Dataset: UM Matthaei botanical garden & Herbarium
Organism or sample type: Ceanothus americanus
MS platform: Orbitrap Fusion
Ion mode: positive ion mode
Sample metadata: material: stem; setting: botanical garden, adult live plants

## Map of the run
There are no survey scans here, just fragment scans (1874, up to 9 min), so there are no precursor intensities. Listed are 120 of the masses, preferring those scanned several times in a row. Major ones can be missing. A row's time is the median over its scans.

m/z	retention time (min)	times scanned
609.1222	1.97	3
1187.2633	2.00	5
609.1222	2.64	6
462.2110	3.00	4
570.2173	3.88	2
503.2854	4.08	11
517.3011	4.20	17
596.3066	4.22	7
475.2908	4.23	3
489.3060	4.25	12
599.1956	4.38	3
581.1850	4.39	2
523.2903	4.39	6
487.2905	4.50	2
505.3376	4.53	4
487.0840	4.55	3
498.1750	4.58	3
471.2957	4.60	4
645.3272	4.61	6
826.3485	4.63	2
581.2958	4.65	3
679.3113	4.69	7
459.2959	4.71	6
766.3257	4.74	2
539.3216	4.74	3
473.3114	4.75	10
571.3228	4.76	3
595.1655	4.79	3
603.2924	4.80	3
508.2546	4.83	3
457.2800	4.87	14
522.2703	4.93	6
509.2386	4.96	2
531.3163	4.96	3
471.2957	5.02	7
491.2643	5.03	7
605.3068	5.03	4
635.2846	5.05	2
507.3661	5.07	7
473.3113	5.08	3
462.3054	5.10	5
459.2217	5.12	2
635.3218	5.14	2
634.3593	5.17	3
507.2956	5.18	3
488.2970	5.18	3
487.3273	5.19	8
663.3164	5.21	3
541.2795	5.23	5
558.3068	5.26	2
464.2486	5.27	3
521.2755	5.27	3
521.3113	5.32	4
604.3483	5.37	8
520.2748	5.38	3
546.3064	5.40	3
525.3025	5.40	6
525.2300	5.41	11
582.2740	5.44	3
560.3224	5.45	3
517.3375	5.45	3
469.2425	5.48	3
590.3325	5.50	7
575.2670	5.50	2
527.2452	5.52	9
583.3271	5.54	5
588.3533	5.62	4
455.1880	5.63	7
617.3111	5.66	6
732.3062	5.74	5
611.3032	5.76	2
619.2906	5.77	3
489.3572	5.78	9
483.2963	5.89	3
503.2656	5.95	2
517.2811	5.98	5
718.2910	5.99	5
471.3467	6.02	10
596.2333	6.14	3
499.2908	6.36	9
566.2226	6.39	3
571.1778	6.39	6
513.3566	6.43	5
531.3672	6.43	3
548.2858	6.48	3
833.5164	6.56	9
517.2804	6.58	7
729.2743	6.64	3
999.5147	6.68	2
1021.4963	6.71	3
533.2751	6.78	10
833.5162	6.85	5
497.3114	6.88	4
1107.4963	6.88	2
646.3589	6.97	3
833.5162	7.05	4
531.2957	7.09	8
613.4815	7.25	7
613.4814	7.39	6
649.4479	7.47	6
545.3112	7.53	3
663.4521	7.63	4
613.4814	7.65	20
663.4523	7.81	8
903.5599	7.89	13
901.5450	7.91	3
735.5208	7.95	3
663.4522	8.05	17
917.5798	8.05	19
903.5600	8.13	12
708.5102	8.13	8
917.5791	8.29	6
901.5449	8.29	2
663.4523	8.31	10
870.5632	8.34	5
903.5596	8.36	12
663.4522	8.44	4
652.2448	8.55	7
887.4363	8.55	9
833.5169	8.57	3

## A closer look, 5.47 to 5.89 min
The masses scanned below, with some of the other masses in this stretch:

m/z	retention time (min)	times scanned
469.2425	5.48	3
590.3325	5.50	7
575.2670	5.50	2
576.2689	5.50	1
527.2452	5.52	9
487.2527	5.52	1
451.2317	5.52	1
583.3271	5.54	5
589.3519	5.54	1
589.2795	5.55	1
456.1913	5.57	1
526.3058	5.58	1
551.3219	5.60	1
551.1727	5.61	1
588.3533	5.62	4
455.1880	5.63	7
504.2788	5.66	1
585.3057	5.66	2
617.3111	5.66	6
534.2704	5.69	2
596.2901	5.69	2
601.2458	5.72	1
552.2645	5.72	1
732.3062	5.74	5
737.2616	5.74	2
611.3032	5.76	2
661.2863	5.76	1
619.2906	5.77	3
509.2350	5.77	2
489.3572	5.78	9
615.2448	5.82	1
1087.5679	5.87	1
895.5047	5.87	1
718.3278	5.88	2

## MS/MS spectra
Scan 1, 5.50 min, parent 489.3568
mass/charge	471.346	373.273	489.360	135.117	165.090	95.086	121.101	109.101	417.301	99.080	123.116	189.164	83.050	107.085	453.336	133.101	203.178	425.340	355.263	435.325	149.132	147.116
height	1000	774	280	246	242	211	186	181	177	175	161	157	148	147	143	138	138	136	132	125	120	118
Ion formula C30H49O5+; adduct and structure open.
Fragment ions: m/z 83.050 C5H7O+; m/z 95.086 C7H11+; m/z 99.080 C6H11O+; m/z 107.085 C8H11+; m/z 109.101 C8H13+; m/z 121.101 C9H13+; m/z 123.116 C9H15+; m/z 133.101 C10H13+; m/z 135.117 C10H15+; m/z 147.116 C11H15+; m/z 149.132 C11H17+; m/z 165.090 C10H13O2+; m/z 189.164 C14H21+; m/z 355.263 C24H35O2+; m/z 373.273 C24H37O3+; m/z 417.301 C26H41O4+ (loss of C4H8O); m/z 425.340 C29H45O2+ (loss of CH2O2 + H2O); m/z 435.325 C30H43O2+ (loss of 3 H2O); m/z 453.336 C30H45O3+ (loss of 2 H2O); m/z 471.346 C30H47O4+ (loss of H2O); m/z 489.360 precursor

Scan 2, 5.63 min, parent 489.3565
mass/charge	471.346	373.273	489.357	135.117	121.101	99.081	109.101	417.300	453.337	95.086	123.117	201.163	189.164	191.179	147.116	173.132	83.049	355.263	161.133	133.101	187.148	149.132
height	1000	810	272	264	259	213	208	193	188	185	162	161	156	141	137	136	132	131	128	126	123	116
Ion formula C30H49O5+; adduct and structure open.
Fragment ions: m/z 83.049 C5H7O+; m/z 95.086 C7H11+; m/z 99.081 C6H11O+; m/z 109.101 C8H13+; m/z 121.101 C9H13+; m/z 123.117 C9H15+; m/z 133.101 C10H13+; m/z 135.117 C10H15+; m/z 147.116 C11H15+; m/z 149.132 C11H17+; m/z 161.133 C12H17+; m/z 173.132 C13H17+; m/z 187.148 C14H19+; m/z 189.164 C14H21+; m/z 191.179 C14H23+; m/z 355.263 C24H35O2+; m/z 373.273 C24H37O3+; m/z 417.300 C26H41O4+ (loss of C4H8O); m/z 453.337 C30H45O3+ (loss of 2 H2O); m/z 471.346 C30H47O4+ (loss of H2O); m/z 489.357 precursor

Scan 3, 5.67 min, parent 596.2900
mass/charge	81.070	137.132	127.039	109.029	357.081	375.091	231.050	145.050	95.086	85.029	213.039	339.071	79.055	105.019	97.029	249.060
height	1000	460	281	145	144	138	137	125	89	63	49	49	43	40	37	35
Likely formula C26H42O14 ([M+NH4]+, ion C26H46NO14+).
Fragment ions: m/z 79.055 C6H7+; m/z 81.070 C6H9+; m/z 85.029 C4H5O2+; m/z 95.086 C7H11+; m/z 105.019 C3H5O4+; m/z 109.029 C6H5O2+; m/z 127.039 C6H7O3+; m/z 137.132 C10H17+; m/z 145.050 C6H9O4+; m/z 213.039 C9H9O6+; m/z 231.050 C9H11O7+

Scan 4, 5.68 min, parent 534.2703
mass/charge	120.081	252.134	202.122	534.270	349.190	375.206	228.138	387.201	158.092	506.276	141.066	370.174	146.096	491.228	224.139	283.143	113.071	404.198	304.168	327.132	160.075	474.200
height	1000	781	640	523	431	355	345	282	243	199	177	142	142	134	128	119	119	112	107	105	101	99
Likely formula C29H35N5O5 ([M+H]+, ion C29H36N5O5+).
Fragment ions: m/z 113.071 C5H9N2O+; m/z 120.081 C8H10N+; m/z 141.066 C6H9N2O2+; m/z 146.096 C10H12N+; m/z 158.092 C6H12N3O2+; m/z 160.075 C10H10NO+; m/z 202.122 C13H16NO+; m/z 224.139 C11H18N3O2+; m/z 228.138 C15H18NO+; m/z 252.134 C12H18N3O3+; m/z 283.143 C17H19N2O2+; m/z 327.132 C16H17N5O3+•; m/z 349.190 C22H25N2O2+; m/z 404.198 C24H26N3O3+; m/z 491.228 C27H31N4O5+ (loss of C2H5N); m/z 506.276 C28H36N5O4+ (loss of CO); m/z 534.270 precursor

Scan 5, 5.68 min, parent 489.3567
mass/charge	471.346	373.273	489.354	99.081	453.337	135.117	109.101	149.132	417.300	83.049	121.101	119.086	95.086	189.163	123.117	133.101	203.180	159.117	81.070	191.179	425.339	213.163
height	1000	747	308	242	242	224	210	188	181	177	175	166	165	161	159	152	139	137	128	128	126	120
Ion formula C30H49O5+; adduct and structure open.
Fragment ions: m/z 81.070 C6H9+; m/z 83.049 C5H7O+; m/z 95.086 C7H11+; m/z 99.081 C6H11O+; m/z 109.101 C8H13+; m/z 119.086 C9H11+; m/z 121.101 C9H13+; m/z 123.117 C9H15+; m/z 133.101 C10H13+; m/z 135.117 C10H15+; m/z 149.132 C11H17+; m/z 159.117 C12H15+; m/z 189.163 C14H21+; m/z 191.179 C14H23+; m/z 203.180 C15H23+; m/z 213.163 C16H21+; m/z 373.273 C24H37O3+; m/z 417.300 C26H41O4+ (loss of C4H8O); m/z 453.337 C30H45O3+ (loss of 2 H2O); m/z 471.346 C30H47O4+ (loss of H2O); m/z 489.354 precursor

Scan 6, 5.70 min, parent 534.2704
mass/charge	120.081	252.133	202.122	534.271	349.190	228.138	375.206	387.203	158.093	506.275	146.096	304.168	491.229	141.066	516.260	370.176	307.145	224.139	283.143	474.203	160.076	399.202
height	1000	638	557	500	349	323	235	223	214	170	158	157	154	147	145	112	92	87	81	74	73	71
Likely formula C29H35N5O5 ([M+H]+, ion C29H36N5O5+).
Fragment ions: m/z 120.081 C8H10N+; m/z 141.066 C6H9N2O2+; m/z 146.096 C10H12N+; m/z 158.093 C6H12N3O2+; m/z 160.076 C10H10NO+; m/z 202.122 C13H16NO+; m/z 224.139 C11H18N3O2+; m/z 252.133 C12H18N3O3+; m/z 307.145 C19H19N2O2+; m/z 349.190 C22H25N2O2+; m/z 370.176 C20H24N3O4+; m/z 387.203 C20H27N4O4+; m/z 399.202 C21H27N4O4+; m/z 474.203 C27H28N3O5+ (loss of C2H8N2); m/z 491.229 C27H31N4O5+ (loss of C2H5N); m/z 506.275 C28H36N5O4+ (loss of CO); m/z 516.260 C29H34N5O4+ (loss of H2O); m/z 534.271 precursor

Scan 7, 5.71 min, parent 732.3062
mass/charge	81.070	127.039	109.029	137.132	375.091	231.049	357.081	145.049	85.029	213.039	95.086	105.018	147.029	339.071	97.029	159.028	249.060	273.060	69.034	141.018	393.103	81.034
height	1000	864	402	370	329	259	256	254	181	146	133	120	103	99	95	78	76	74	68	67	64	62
Likely formula C33H46O17 ([M+NH4]+, ion C33H50NO17+).
Fragment ions: m/z 69.034 C4H5O+; m/z 81.034 C5H5O+; m/z 81.070 C6H9+; m/z 85.029 C4H5O2+; m/z 95.086 C7H11+; m/z 97.029 C5H5O2+; m/z 105.018 C3H5O4+; m/z 109.029 C6H5O2+; m/z 127.039 C6H7O3+; m/z 137.132 C10H17+; m/z 141.018 C6H5O4+; m/z 145.049 C6H9O4+; m/z 147.029 C5H7O5+; m/z 159.028 C6H7O5+; m/z 213.039 C9H9O6+; m/z 231.049 C9H11O7+; m/z 249.060 C9H13O8+; m/z 273.060 C11H13O8+; m/z 339.071 C15H15O9+; m/z 357.081 C15H17O10+; m/z 375.091 C15H19O11+; m/z 393.103 C15H21O12+

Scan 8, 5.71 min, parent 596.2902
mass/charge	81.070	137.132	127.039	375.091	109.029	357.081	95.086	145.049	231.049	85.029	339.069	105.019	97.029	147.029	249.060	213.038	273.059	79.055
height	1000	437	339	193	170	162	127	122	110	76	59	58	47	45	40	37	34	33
Likely formula C26H42O14 ([M+NH4]+, ion C26H46NO14+).
Fragment ions: m/z 81.070 C6H9+; m/z 85.029 C4H5O2+; m/z 95.086 C7H11+; m/z 97.029 C5H5O2+; m/z 105.019 C3H5O4+; m/z 109.029 C6H5O2+; m/z 127.039 C6H7O3+; m/z 137.132 C10H17+; m/z 145.049 C6H9O4+; m/z 147.029 C5H7O5+; m/z 231.049 C9H11O7+; m/z 249.060 C9H13O8+

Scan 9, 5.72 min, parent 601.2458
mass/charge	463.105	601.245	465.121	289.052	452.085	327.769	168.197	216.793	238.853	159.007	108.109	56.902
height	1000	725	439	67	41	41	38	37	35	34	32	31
Elutes with scan 3, and together they fit one molecule, C26H42O14, as [M+NH4]+ there and [M+Na]+ here. That would make the ion C26H42NaO14+.
Fragment ions: m/z 289.052 C9H14NaO9+; m/z 463.105 C16H24NaO14+; m/z 465.121 C16H26NaO14+; m/z 601.245 precursor

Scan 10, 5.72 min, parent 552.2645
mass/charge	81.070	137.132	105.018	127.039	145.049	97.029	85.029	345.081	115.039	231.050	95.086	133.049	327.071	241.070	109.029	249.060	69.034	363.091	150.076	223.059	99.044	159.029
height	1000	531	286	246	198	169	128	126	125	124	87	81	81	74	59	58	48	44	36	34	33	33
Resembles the [M+NH4]+ spectrum of Linalyl beta-vicianoside (C=CC(C)(CCC=C(C)C)OC1OC(COC2OCC(O)C(O)C2O)C(O)C(O)C1O, m/z 466.2647); the precursor differs by +C3H2O3. Ion C24H42NO13+, neutral C24H38O13. Treat the relationship as a lead only.
Fragment ions: m/z 69.034 C4H5O+; m/z 81.070 C6H9+; m/z 85.029 C4H5O2+; m/z 95.086 C7H11+; m/z 97.029 C5H5O2+; m/z 99.044 C5H7O2+; m/z 109.029 C6H5O2+; m/z 115.039 C5H7O3+; m/z 127.039 C6H7O3+; m/z 133.049 C5H9O4+; m/z 137.132 C10H17+; m/z 145.049 C6H9O4+; m/z 150.076 C5H12NO4+; m/z 159.029 C6H7O5+; m/z 231.050 C9H11O7+; m/z 241.070 C11H13O6+; m/z 249.060 C9H13O8+; m/z 363.091 C14H19O11+

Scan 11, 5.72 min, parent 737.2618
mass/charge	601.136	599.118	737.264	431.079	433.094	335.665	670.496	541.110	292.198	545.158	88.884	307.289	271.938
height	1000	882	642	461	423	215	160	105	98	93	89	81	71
Appears at about the same time as scan 7, and the two masses fit one molecule, C33H46O17, as [M+NH4]+ there and [M+Na]+ here. So this ion is probably C33H46NaO17+.
Fragment ions: m/z 431.079 C15H20NaO13+; m/z 433.094 C15H22NaO13+; m/z 601.136 C23H30NaO17+; m/z 737.264 precursor

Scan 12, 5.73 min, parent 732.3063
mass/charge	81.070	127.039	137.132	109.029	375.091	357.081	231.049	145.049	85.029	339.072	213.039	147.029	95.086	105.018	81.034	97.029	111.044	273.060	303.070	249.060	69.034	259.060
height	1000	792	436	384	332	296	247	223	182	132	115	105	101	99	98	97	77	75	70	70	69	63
Likely formula C33H46O17 ([M+NH4]+, ion C33H50NO17+).
Fragment ions: m/z 69.034 C4H5O+; m/z 81.034 C5H5O+; m/z 81.070 C6H9+; m/z 85.029 C4H5O2+; m/z 95.086 C7H11+; m/z 97.029 C5H5O2+; m/z 105.018 C3H5O4+; m/z 109.029 C6H5O2+; m/z 111.044 C6H7O2+; m/z 127.039 C6H7O3+; m/z 137.132 C10H17+; m/z 145.049 C6H9O4+; m/z 147.029 C5H7O5+; m/z 213.039 C9H9O6+; m/z 231.049 C9H11O7+; m/z 249.060 C9H13O8+; m/z 259.060 C14H11O5+; m/z 273.060 C11H13O8+; m/z 339.072 C15H15O9+; m/z 357.081 C15H17O10+; m/z 375.091 C15H19O11+

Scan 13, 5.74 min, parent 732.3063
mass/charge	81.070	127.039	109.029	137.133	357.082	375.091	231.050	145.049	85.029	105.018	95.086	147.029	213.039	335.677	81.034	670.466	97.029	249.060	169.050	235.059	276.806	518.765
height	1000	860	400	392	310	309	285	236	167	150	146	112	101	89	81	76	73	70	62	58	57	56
Likely formula C33H46O17 ([M+NH4]+, ion C33H50NO17+).
Fragment ions: m/z 81.034 C5H5O+; m/z 81.070 C6H9+; m/z 85.029 C4H5O2+; m/z 95.086 C7H11+; m/z 97.029 C5H5O2+; m/z 105.018 C3H5O4+; m/z 109.029 C6H5O2+; m/z 127.039 C6H7O3+; m/z 137.133 C10H17+; m/z 145.049 C6H9O4+; m/z 147.029 C5H7O5+; m/z 169.050 C8H9O4+; m/z 213.039 C9H9O6+; m/z 231.050 C9H11O7+; m/z 235.059 C12H11O5+; m/z 249.060 C9H13O8+; m/z 357.082 C15H17O10+; m/z 375.091 C15H19O11+

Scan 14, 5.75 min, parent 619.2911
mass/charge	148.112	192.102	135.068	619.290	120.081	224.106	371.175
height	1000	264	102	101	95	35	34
Likely formula C37H38N4O5 ([M+H]+, ion C37H39N4O5+). Likely class: Carboxylic acids and derivatives.
Possible structures for C37H38N4O5 [M+H]+ (probability): 0.12 C[N+](C)([O-])C(Cc1ccccc1)C(=O)NC1C(O)=NC(Cc2ccccc2)C(O)=NC=Cc2ccc(cc2)OC1c1ccccc1 (in silico); 0.88 not listed
Fragment ions: m/z 120.081 C8H10N+; m/z 135.068 C8H9NO+•; m/z 148.112 C10H14N+; m/z 192.102 C11H14NO2+; m/z 619.290 precursor

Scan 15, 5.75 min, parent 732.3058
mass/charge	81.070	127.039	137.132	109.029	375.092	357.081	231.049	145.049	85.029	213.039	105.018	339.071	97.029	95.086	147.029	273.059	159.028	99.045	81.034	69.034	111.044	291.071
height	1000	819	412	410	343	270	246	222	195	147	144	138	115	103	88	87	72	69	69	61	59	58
Likely formula C33H46O17 ([M+NH4]+, ion C33H50NO17+).
Fragment ions: m/z 69.034 C4H5O+; m/z 81.034 C5H5O+; m/z 81.070 C6H9+; m/z 85.029 C4H5O2+; m/z 95.086 C7H11+; m/z 97.029 C5H5O2+; m/z 99.045 C5H7O2+; m/z 105.018 C3H5O4+; m/z 109.029 C6H5O2+; m/z 111.044 C6H7O2+; m/z 127.039 C6H7O3+; m/z 137.132 C10H17+; m/z 145.049 C6H9O4+; m/z 147.029 C5H7O5+; m/z 159.028 C6H7O5+; m/z 213.039 C9H9O6+; m/z 231.049 C9H11O7+; m/z 273.059 C11H13O8+; m/z 291.071 C11H15O9+; m/z 339.071 C15H15O9+; m/z 357.081 C15H17O10+; m/z 375.092 C15H19O11+

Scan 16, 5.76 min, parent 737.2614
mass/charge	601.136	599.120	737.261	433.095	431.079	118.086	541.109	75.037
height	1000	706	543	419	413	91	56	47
Comes out with scan 7, and together they fit one molecule, C33H46O17, as [M+NH4]+ there and [M+Na]+ here. So this ion is probably C33H46NaO17+.
Fragment ions: m/z 431.079 C15H20NaO13+; m/z 433.095 C15H22NaO13+; m/z 599.120 C23H28NaO17+; m/z 601.136 C23H30NaO17+; m/z 737.261 precursor

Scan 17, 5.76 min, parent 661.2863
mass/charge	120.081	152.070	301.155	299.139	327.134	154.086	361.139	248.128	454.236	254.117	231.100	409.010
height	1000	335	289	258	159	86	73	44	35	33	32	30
Likely formula C35H40N4O9 ([M+H]+, ion C35H41N4O9+). A better scan would help confirm this.
Fragment ions: m/z 120.081 C8H10N+; m/z 152.070 C8H10NO2+; m/z 154.086 C8H12NO2+; m/z 248.128 C14H18NO3+; m/z 299.139 C17H19N2O3+; m/z 301.155 C17H21N2O3+; m/z 327.134 C18H19N2O4+; m/z 361.139 C18H21N2O6+

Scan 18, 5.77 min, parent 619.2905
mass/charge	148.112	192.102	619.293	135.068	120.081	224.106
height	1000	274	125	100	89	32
Tentative composition C37H39N4O5+.
Fragment ions: m/z 120.081 C8H10N+; m/z 135.068 C6H7N4+; m/z 148.112 C10H14N+; m/z 192.102 C11H14NO2+; m/z 619.293 precursor

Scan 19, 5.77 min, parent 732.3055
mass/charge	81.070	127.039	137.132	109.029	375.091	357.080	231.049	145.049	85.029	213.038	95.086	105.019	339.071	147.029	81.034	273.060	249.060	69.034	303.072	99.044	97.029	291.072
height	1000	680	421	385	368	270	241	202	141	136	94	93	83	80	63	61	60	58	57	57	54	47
Likely formula C33H46O17 ([M+NH4]+, ion C33H50NO17+).
Fragment ions: m/z 69.034 C4H5O+; m/z 81.034 C5H5O+; m/z 81.070 C6H9+; m/z 85.029 C4H5O2+; m/z 95.086 C7H11+; m/z 97.029 C5H5O2+; m/z 99.044 C5H7O2+; m/z 105.019 C3H5O4+; m/z 109.029 C6H5O2+; m/z 127.039 C6H7O3+; m/z 137.132 C10H17+; m/z 145.049 C6H9O4+; m/z 147.029 C5H7O5+; m/z 231.049 C9H11O7+; m/z 249.060 C9H13O8+; m/z 273.060 C11H13O8+; m/z 291.072 C11H15O9+; m/z 303.072 C12H15O9+; m/z 339.071 C15H15O9+; m/z 357.080 C15H17O10+; m/z 375.091 C15H19O11+

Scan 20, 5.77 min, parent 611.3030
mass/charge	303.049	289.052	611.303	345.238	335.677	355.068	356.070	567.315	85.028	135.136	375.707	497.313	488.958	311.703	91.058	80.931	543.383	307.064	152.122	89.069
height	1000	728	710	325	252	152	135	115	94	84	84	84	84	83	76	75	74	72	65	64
Tentative composition C29H48NaO12+.
Fragment ions: m/z 85.028 C4H5O2+; m/z 289.052 C9H14NaO9+; m/z 307.064 C9H16NaO10+; m/z 356.070 C13H17NaO10+•; m/z 497.313 C27H45O8+; m/z 567.315 C28H48NaO10+ (loss of CO2); m/z 611.303 precursor

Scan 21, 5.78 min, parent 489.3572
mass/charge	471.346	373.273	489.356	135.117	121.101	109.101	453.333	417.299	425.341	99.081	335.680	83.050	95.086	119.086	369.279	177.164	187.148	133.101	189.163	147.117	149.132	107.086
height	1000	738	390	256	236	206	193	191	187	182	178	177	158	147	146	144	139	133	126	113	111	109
Ion formula C30H49O5+; adduct and structure open.
Fragment ions: m/z 83.050 C5H7O+; m/z 95.086 C7H11+; m/z 99.081 C6H11O+; m/z 107.086 C8H11+; m/z 109.101 C8H13+; m/z 119.086 C9H11+; m/z 121.101 C9H13+; m/z 133.101 C10H13+; m/z 135.117 C10H15+; m/z 147.117 C11H15+; m/z 149.132 C11H17+; m/z 177.164 C13H21+; m/z 187.148 C14H19+; m/z 189.163 C14H21+; m/z 369.279 C25H37O2+; m/z 373.273 C24H37O3+; m/z 417.299 C26H41O4+ (loss of C4H8O); m/z 425.341 C29H45O2+ (loss of CH2O2 + H2O); m/z 471.346 C30H47O4+ (loss of H2O); m/z 489.356 precursor

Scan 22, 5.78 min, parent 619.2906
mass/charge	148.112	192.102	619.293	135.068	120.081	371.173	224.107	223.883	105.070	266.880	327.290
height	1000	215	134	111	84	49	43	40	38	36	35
Likely formula C37H38N4O5 ([M+H]+, ion C37H39N4O5+).
Possible structures for C37H38N4O5 [M+H]+ (probability): 0.12 C[N+](C)([O-])C(Cc1ccccc1)C(=O)NC1C(O)=NC(Cc2ccccc2)C(O)=NC=Cc2ccc(cc2)OC1c1ccccc1 (in silico); 0.88 not listed
Fragment ions: m/z 120.081 C8H10N+; m/z 135.068 C8H9NO+•; m/z 148.112 C10H14N+; m/z 192.102 C11H14NO2+; m/z 224.107 C15H14NO+; m/z 619.293 precursor

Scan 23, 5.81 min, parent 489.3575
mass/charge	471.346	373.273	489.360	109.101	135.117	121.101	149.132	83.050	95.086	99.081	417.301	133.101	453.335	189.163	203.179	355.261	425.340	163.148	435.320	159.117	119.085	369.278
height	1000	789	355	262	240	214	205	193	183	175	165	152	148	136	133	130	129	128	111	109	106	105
Ion formula C30H49O5+; adduct and structure open.
Fragment ions: m/z 83.050 C5H7O+; m/z 95.086 C7H11+; m/z 99.081 C6H11O+; m/z 109.101 C8H13+; m/z 119.085 C9H11+; m/z 121.101 C9H13+; m/z 133.101 C10H13+; m/z 135.117 C10H15+; m/z 149.132 C11H17+; m/z 159.117 C12H15+; m/z 163.148 C12H19+; m/z 189.163 C14H21+; m/z 203.179 C15H23+; m/z 369.278 C25H37O2+; m/z 373.273 C24H37O3+; m/z 417.301 C26H41O4+ (loss of C4H8O); m/z 425.340 C29H45O2+ (loss of CH2O2 + H2O); m/z 453.335 C30H45O3+ (loss of 2 H2O); m/z 471.346 C30H47O4+ (loss of H2O); m/z 489.360 precursor

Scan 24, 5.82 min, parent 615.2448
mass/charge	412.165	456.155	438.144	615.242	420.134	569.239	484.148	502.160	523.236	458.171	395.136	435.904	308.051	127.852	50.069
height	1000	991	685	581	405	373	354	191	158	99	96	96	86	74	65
Ion formula C30H40NaO12+; adduct and structure open. A better scan would help confirm this.

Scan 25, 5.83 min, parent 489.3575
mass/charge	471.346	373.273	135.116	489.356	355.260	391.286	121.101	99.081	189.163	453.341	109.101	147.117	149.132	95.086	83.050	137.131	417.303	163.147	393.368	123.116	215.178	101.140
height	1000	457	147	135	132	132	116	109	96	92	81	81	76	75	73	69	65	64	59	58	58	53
Ion formula C30H49O5+; adduct and structure open.
Fragment ions: m/z 83.050 C5H7O+; m/z 95.086 C7H11+; m/z 99.081 C6H11O+; m/z 109.101 C8H13+; m/z 121.101 C9H13+; m/z 123.116 C9H15+; m/z 135.116 C10H15+; m/z 147.117 C11H15+; m/z 149.132 C11H17+; m/z 163.147 C12H19+; m/z 189.163 C14H21+; m/z 373.273 C24H37O3+; m/z 391.286 C24H39O4+ (loss of C6H10O); m/z 471.346 C30H47O4+ (loss of H2O); m/z 489.356 precursor

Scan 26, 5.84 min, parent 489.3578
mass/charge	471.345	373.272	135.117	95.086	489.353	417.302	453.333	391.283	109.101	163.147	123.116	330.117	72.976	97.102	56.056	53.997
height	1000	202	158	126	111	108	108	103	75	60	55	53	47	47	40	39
Ion formula C30H49O5+; adduct and structure open.
Fragment ions: m/z 95.086 C7H11+; m/z 97.102 C7H13+; m/z 109.101 C8H13+; m/z 123.116 C9H15+; m/z 135.117 C10H15+; m/z 391.283 C24H39O4+ (loss of C6H10O); m/z 417.302 C26H41O4+ (loss of C4H8O); m/z 471.345 C30H47O4+ (loss of H2O); m/z 489.353 precursor

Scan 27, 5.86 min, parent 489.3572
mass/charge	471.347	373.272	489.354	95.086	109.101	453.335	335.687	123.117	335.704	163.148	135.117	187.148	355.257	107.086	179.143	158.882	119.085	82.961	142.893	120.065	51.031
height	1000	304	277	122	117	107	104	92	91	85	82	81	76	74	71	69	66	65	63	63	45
Ion formula C30H49O5+; adduct and structure open.
Fragment ions: m/z 95.086 C7H11+; m/z 107.086 C8H11+; m/z 109.101 C8H13+; m/z 119.085 C9H11+; m/z 123.117 C9H15+; m/z 135.117 C10H15+; m/z 163.148 C12H19+; m/z 179.143 C12H19O+; m/z 187.148 C14H19+; m/z 373.272 C24H37O3+; m/z 453.335 C30H45O3+ (loss of 2 H2O); m/z 471.347 C30H47O4+ (loss of H2O); m/z 489.354 precursor

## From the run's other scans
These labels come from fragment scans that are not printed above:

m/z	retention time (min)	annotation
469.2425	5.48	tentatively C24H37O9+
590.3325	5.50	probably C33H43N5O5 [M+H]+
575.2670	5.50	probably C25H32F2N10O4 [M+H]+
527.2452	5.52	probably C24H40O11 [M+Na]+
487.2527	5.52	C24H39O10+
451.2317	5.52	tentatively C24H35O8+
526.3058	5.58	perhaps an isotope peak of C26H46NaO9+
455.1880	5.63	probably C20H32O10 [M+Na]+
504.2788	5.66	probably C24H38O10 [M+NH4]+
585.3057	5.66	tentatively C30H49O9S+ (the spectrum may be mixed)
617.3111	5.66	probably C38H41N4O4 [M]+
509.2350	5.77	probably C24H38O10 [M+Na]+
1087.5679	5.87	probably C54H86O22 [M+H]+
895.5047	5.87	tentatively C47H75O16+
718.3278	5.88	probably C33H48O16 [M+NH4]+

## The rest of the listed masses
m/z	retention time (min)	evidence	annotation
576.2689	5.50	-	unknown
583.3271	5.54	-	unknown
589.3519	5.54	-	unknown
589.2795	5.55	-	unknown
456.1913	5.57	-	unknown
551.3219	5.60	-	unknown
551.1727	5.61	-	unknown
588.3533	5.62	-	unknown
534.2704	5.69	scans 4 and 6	probably C29H35N5O5 [M+H]+
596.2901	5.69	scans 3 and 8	probably C26H42O14 [M+NH4]+
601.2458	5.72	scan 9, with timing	probably [M+Na]+ of the molecule that gives 596.2901 (C26H42O14)
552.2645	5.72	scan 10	probably C24H38O13 [M+NH4]+
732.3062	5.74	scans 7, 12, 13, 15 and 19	probably C33H46O17 [M+NH4]+
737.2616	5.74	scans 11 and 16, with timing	probably [M+Na]+ of the molecule that gives 732.3062 (C33H46O17)
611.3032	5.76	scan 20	tentatively C29H48NaO12+
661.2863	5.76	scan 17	probably C35H40N4O9 [M+H]+
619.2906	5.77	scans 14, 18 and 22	probably C37H38N4O5 [M+H]+
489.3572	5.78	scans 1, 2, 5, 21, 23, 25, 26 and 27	C30H49O5+
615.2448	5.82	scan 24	probably C30H40NaO12+

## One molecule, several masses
- At 5.69 min, 2 masses probably come from one molecule, C26H42O14: 596.2901 [M+NH4]+ and 601.2458 [M+Na]+.
- At 5.74 min, 2 masses probably come from one molecule, C33H46O17: 732.3062 [M+NH4]+ and 737.2616 [M+Na]+.